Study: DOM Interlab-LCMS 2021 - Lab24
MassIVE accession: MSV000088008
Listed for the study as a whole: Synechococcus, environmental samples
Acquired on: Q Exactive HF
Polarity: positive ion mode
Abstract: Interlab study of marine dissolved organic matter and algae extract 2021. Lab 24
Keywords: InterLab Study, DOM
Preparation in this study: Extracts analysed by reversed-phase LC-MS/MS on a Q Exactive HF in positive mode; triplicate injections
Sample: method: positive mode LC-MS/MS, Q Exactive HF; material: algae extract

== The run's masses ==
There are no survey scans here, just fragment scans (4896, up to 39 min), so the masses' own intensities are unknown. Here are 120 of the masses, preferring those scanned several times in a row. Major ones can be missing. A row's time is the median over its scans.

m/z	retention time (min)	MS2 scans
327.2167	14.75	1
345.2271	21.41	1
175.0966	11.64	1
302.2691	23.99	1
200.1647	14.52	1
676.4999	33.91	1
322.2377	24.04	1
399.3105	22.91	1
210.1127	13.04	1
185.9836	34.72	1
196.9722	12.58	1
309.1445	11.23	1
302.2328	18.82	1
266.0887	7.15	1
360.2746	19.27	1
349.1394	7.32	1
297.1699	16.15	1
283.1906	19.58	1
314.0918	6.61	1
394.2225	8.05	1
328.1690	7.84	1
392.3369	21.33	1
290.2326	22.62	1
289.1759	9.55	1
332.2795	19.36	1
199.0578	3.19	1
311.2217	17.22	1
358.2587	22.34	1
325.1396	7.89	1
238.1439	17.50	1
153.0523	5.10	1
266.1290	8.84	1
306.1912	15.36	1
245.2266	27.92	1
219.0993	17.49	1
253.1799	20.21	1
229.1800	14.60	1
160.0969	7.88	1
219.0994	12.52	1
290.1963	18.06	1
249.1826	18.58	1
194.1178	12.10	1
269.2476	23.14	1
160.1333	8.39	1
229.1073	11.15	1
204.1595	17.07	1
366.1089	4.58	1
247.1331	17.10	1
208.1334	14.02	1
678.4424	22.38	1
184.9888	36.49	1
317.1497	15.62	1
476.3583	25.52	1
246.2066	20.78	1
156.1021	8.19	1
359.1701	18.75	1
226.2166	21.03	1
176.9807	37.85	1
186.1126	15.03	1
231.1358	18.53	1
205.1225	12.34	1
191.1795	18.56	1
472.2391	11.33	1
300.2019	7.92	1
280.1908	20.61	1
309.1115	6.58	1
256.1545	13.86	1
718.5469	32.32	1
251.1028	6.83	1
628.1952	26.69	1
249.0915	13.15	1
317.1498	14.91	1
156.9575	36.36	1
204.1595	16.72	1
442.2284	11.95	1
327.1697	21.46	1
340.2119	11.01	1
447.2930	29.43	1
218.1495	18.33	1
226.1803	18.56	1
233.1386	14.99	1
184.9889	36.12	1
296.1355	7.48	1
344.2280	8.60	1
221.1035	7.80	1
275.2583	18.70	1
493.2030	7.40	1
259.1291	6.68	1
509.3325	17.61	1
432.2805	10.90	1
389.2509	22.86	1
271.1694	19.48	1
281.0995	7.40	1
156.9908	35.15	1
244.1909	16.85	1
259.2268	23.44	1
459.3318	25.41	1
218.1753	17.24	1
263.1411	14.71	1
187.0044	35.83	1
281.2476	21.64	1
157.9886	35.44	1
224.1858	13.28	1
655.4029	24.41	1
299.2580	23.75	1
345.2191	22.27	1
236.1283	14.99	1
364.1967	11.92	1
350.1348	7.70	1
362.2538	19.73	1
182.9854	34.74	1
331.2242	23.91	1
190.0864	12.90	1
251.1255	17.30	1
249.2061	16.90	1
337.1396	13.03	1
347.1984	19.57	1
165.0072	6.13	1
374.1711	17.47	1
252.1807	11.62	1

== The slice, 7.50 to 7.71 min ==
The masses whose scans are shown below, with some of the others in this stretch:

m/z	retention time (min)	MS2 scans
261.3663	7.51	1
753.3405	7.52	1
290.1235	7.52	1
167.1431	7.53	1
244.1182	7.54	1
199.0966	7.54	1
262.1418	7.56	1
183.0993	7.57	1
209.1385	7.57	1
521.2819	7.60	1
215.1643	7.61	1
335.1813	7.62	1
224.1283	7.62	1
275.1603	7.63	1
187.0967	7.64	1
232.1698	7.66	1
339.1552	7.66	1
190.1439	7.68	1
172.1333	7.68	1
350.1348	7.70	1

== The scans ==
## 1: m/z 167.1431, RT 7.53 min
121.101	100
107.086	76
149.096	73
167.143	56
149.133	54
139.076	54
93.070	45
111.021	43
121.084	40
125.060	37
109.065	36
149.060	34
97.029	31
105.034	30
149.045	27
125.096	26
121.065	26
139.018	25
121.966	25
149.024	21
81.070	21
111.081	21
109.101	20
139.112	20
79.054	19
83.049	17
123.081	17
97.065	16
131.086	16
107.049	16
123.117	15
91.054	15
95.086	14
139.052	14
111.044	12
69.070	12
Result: The ion is C11H19O+. (p = 1.00).
Peaks:
69.070 C5H9+ (loss of C6H10O)
79.054 C6H7+ (loss of C5H12O)
81.070 C6H9+ (loss of C5H10O)
83.049 C5H7O+ (loss of C6H12)
91.054 C7H7+
93.070 C7H9+ (loss of C4H10O)
95.086 C7H11+ (loss of C4H8O)
97.065 C6H9O+ (loss of C5H10)
107.086 C8H11+ (loss of C3H8O)
109.065 C7H9O+ (loss of C4H10)
109.101 C8H13+ (loss of C3H6O)
111.081 C7H11O+ (loss of C4H8)
123.081 C8H11O+ (loss of C3H8)
123.117 C9H15+ (loss of C2H4O)
125.096 C8H13O+ (loss of C3H6)
139.112 C9H15O+ (loss of C2H4)
149.133 C11H17+ (loss of H2O)
167.143 C11H19O+ (precursor)

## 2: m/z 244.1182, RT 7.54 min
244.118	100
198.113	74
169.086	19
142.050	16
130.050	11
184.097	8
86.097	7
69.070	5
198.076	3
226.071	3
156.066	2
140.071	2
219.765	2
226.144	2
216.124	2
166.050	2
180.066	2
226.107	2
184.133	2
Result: The ion is C11H18NO5+. (p = 1.00). Class: Carboxylic acids and derivatives.
Peaks:
69.070 C5H9+
86.097 C5H12N+
130.050 C5H8NO3+
142.050 C6H8NO3+
169.086 C9H13O3+ (loss of C2H5NO2)
184.097 C9H14NO3+ (loss of C2H4O2)
198.076 C9H12NO4+ (loss of C2H6O)
198.113 C10H16NO3+ (loss of CH2O2)
244.118 C11H18NO5+ (precursor)

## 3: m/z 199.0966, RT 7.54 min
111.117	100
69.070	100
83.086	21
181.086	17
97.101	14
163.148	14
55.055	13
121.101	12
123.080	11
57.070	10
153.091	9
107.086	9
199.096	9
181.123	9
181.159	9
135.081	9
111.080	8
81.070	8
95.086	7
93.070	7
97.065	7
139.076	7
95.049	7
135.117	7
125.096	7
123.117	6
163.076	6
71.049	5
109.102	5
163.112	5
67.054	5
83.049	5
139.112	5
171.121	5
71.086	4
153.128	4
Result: The ion is C10H15O4+. (p = 1.00).
Peaks:
55.055 C4H7+
57.070 C4H9+
67.054 C5H7+
69.070 C5H9+
71.049 C4H7O+
71.086 C5H11+
81.070 C6H9+
83.049 C5H7O+
83.086 C6H11+
93.070 C7H9+
95.049 C6H7O+
95.086 C7H11+
97.065 C6H9O+
97.101 C7H13+
107.086 C8H11+ (loss of C2H4O4)
109.102 C8H13+ (loss of C2H2O4)
111.080 C7H11O+ (loss of C3H4O3)
111.117 C8H15+ (loss of C2O4)
123.080 C8H11O+ (loss of C2H4O3)
125.096 C8H13O+ (loss of C2H2O3)
135.081 C9H11O+ (loss of CH2O2 + H2O)
139.076 C8H11O2+ (loss of C2H4O2)
153.091 C9H13O2+ (loss of CH2O2)
163.076 C10H11O2+ (loss of 2 H2O)
181.086 C10H13O3+ (loss of H2O)
199.096 C10H15O4+ (precursor)

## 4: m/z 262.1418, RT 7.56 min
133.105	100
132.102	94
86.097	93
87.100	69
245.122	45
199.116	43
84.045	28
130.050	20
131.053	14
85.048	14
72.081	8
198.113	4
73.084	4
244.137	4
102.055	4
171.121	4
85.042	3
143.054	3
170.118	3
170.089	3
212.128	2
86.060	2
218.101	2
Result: By mass alone: 132.102 C6H14NO2+, 130.050 C5H8NO3+, 86.097 C5H12N+, 84.045 C4H6NO+, 72.081 C4H10N+. Possible markers: 86.097 (leucine or isoleucine immonium), 84.045 (glutamate or glutamine fragment).

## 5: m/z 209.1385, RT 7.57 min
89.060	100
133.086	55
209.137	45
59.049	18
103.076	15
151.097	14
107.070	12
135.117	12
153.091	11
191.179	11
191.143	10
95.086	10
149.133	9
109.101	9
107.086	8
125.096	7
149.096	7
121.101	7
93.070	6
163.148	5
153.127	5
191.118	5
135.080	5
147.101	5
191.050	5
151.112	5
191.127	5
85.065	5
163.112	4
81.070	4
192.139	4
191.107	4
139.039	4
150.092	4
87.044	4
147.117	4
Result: Ion C9H21O5+, likely [M+H]+ of C9H20O5; structure open. (p = 0.98). Class: Organooxygen compounds.
Peaks:
59.049 C3H7O+
81.070 C6H9+
85.065 C5H9O+
89.060 C4H9O2+
93.070 C7H9+
95.086 C7H11+
103.076 C5H11O2+
107.070 C4H11O3+
107.086 C8H11+
109.101 C8H13+
125.096 C8H13O+
133.086 C6H13O3+ (loss of C3H8O2)
147.101 C7H15O3+ (loss of C2H6O2)
151.097 C6H15O4+ (loss of C3H6O)
209.137 C9H21O5+ (precursor)

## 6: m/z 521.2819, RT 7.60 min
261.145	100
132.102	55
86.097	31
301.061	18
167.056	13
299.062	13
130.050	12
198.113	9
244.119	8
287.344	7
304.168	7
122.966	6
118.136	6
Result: The ion is C22H41N4O10+. (p = 0.99). Class: Carboxylic acids and derivatives.
Peaks:
86.097 C5H12N+
130.050 C5H8NO3+
132.102 C6H14NO2+
198.113 C10H16NO3+
244.119 C11H18NO5+
261.145 C11H21N2O5+

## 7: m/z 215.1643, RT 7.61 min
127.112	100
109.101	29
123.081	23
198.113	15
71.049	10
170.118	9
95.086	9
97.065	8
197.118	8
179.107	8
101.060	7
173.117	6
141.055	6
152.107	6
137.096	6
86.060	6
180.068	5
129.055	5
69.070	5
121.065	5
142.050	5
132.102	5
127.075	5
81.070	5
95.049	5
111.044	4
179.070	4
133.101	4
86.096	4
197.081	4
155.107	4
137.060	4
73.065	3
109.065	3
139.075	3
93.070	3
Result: Ion C12H23O3+, likely [M+H]+ of C12H22O3; structure open. (p = 0.89).
Peaks:
69.070 C5H9+
71.049 C4H7O+
81.070 C6H9+
95.049 C6H7O+
95.086 C7H11+
97.065 C6H9O+
101.060 C5H9O2+
109.101 C8H13+
111.044 C6H7O2+
127.075 C7H11O2+ (loss of C5H12O)
127.112 C8H15O+ (loss of C4H8O2)
129.055 C6H9O3+ (loss of C6H14)
137.096 C9H13O+
173.117 C9H17O3+ (loss of C3H6)

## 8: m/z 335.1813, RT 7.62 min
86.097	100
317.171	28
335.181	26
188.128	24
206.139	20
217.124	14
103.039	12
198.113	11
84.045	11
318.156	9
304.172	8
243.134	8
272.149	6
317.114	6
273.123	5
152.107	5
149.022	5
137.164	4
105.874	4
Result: Ion C14H27N2O7+, likely [M+H]+ of C14H26N2O7; structure open. (p = 0.98). Class: Carboxylic acids and derivatives.
Peaks:
84.045 C4H6NO+
86.097 C5H12N+
103.039 C4H7O3+
152.107 C9H14NO+
188.128 C9H18NO3+
198.113 C10H16NO3+
206.139 C9H20NO4+
243.134 C11H19N2O4+ (loss of C3H8O3)
272.149 C13H22NO5+ (loss of CH5NO2)
317.171 C14H25N2O6+ (loss of H2O)
318.156 C14H24NO7+ (loss of NH3)
335.181 C14H27N2O7+ (precursor)

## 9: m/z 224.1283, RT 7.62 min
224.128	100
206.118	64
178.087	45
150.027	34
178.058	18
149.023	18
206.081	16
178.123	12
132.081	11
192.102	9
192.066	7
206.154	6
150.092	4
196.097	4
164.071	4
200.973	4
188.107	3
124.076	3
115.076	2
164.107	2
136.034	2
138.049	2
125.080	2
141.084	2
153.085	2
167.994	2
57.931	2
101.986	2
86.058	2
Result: The ion is C12H18NO3+. (p = 1.00).
Peaks:
124.076 C7H10NO+
132.081 C9H10N+ (loss of C3H8O3)
150.092 C9H12NO+ (loss of C3H6O2)
164.071 C9H10NO2+ (loss of C3H8O)
178.087 C10H12NO2+ (loss of C2H6O)
178.123 C11H16NO+ (loss of CH2O2)
188.107 C12H14NO+ (loss of 2 H2O)
192.102 C11H14NO2+ (loss of CH4O)
196.097 C10H14NO3+ (loss of C2H4)
206.118 C12H16NO2+ (loss of H2O)
224.128 C12H18NO3+ (precursor)

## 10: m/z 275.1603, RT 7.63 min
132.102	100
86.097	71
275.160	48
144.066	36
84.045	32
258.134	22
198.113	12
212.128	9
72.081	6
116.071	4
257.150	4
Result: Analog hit: gamma-Glutamylleucine | CC(C)CC(NC(=O)CCC(N)C(=O)O)C(=O)O | [M+H]+ | delta +14.0157 | +CH2. Ion C12H23N2O5+, neutral C12H22N2O5. Probably one more CH2 (methylated form or homolog); the site is not known.
Peaks:
84.045 C4H6NO+
86.097 C5H12N+
116.071 C5H10NO2+
132.102 C6H14NO2+
144.066 C6H10NO3+
198.113 C10H16NO3+ (loss of C2H7NO2)
212.128 C11H18NO3+ (loss of CH5NO2)
257.150 C12H21N2O4+ (loss of H2O)
258.134 C12H20NO5+ (loss of NH3)
275.160 C12H23N2O5+ (precursor)

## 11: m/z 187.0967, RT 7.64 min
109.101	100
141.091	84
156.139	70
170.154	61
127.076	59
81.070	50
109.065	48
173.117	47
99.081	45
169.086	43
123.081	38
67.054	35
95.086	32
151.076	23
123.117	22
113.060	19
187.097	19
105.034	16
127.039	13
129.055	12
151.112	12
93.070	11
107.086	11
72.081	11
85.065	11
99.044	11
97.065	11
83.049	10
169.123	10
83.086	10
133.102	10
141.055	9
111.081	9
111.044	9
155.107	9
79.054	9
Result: Ion C9H15O4+, likely [M+H]+ of C9H14O4; structure open. (p = 0.92).
Peaks:
67.054 C5H7+
79.054 C6H7+
81.070 C6H9+
83.049 C5H7O+
83.086 C6H11+
85.065 C5H9O+
93.070 C7H9+ (loss of C2H6O4)
95.086 C7H11+ (loss of C2H4O4)
97.065 C6H9O+ (loss of C3H6O3)
99.044 C5H7O2+ (loss of C4H8O2)
99.081 C6H11O+ (loss of C3H4O3)
105.034 C7H5O+
107.086 C8H11+ (loss of CH4O4)
109.065 C7H9O+ (loss of C2H6O3)
109.101 C8H13+ (loss of CH2O4)
111.044 C6H7O2+ (loss of C3H8O2)
111.081 C7H11O+ (loss of C2H4O3)
113.060 C6H9O2+ (loss of C3H6O2)
123.081 C8H11O+ (loss of CH2O2 + H2O)
127.039 C6H7O3+ (loss of C3H8O)
127.076 C7H11O2+ (loss of C2H4O2)
129.055 C6H9O3+ (loss of C3H6O)
141.055 C7H9O3+ (loss of C2H6O)
141.091 C8H13O2+ (loss of CH2O2)
151.076 C9H11O2+ (loss of 2 H2O)
169.086 C9H13O3+ (loss of H2O)
187.097 C9H15O4+ (precursor)

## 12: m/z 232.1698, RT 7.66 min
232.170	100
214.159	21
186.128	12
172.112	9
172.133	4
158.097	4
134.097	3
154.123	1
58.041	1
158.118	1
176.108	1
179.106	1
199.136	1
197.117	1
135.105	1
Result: The ion is C15H22NO+. (p = 0.99).
Peaks:
134.097 C9H12N+ (loss of C6H10O)
154.123 C9H16NO+ (loss of C6H6)
158.097 C11H12N+ (loss of C4H10O)
172.112 C12H14N+ (loss of C3H8O)
186.128 C13H16N+ (loss of C2H6O)
214.159 C15H20N+ (loss of H2O)
232.170 C15H22NO+ (precursor)

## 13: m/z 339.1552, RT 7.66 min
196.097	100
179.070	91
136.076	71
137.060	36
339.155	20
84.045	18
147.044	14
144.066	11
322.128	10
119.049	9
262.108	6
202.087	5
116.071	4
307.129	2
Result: The ion is C16H23N2O6+. (p = 1.00). Class: Carboxylic acids and derivatives.
Peaks:
84.045 C4H6NO+
119.049 C8H7O+
136.076 C8H10NO+
137.060 C8H9O2+
144.066 C6H10NO3+
147.044 C9H7O2+
179.070 C10H11O3+
196.097 C10H14NO3+
202.087 C12H12NO2+
262.108 C14H16NO4+ (loss of C2H7NO2)
322.128 C16H20NO6+ (loss of NH3)
339.155 C16H23N2O6+ (precursor)

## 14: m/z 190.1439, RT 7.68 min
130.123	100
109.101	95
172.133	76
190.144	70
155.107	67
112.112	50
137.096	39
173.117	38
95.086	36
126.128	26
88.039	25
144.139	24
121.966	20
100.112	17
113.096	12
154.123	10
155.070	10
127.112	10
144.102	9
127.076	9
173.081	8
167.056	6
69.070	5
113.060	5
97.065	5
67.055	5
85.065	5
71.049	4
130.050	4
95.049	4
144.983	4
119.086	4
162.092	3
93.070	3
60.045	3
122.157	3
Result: The ion is C9H20NO3+. (p = 1.00).
Peaks:
67.055 C5H7+
69.070 C5H9+
71.049 C4H7O+
85.065 C5H9O+
88.039 C3H6NO2+
95.086 C7H11+
97.065 C6H9O+
100.112 C6H14N+ (loss of C3H6O3)
109.101 C8H13+
112.112 C7H14N+ (loss of C2H6O3)
113.060 C6H9O2+
113.096 C7H13O+ (loss of C2H7NO2)
126.128 C8H16N+ (loss of CH2O2 + H2O)
127.076 C7H11O2+
127.112 C8H15O+ (loss of CH5NO2)
130.123 C7H16NO+ (loss of C2H4O2)
137.096 C9H13O+ (loss of 2 H2O + NH3)
144.102 C7H14NO2+ (loss of C2H6O)
144.139 C8H18NO+ (loss of CH2O2)
154.123 C9H16NO+ (loss of 2 H2O)
155.107 C9H15O2+ (loss of H2O + NH3)
172.133 C9H18NO2+ (loss of H2O)
173.117 C9H17O3+ (loss of NH3)
190.144 C9H20NO3+ (precursor)

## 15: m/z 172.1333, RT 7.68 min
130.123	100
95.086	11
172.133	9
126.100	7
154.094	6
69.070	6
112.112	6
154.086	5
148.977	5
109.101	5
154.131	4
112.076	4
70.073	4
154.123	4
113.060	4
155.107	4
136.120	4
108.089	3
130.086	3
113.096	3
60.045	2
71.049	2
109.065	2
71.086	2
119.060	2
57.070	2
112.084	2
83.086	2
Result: Ion C9H18NO2+, likely [M+H]+ of C9H17NO2; structure open. (p = 0.83).
Peaks:
69.070 C5H9+
95.086 C7H11+ (loss of C2H7NO2)
109.101 C8H13+ (loss of CH5NO2)
112.076 C6H10NO+ (loss of C3H8O)
112.112 C7H14N+ (loss of C2H4O2)
130.123 C7H16NO+ (loss of C2H2O)
172.133 C9H18NO2+ (precursor)

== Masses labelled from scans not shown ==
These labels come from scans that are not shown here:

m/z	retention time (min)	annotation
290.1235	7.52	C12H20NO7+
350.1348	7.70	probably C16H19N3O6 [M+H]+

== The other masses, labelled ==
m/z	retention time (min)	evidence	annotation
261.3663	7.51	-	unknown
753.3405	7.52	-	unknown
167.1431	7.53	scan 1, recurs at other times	C11H19O+ (perhaps background, or a peak's tail)
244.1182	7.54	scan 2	C11H18NO5+
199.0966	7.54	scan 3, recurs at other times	C10H15O4+ (perhaps background, or a peak's tail)
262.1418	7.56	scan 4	unknown
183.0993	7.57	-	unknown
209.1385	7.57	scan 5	probably C9H20O5 [M+H]+
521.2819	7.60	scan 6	C22H41N4O10+
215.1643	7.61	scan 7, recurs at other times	probably C12H22O3 [M+H]+ (perhaps background, or a peak's tail)
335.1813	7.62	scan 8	probably C14H26N2O7 [M+H]+
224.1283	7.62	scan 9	C12H18NO3+
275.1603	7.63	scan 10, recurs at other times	probably C12H22N2O5 [M+H]+ (perhaps background, or a peak's tail)
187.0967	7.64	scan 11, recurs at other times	probably C9H14O4 [M+H]+ (perhaps background, or a peak's tail)
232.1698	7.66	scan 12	C15H22NO+
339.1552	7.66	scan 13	C16H23N2O6+
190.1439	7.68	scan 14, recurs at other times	C9H20NO3+ (perhaps background, or a peak's tail)
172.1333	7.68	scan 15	probably C9H17NO2 [M+H]+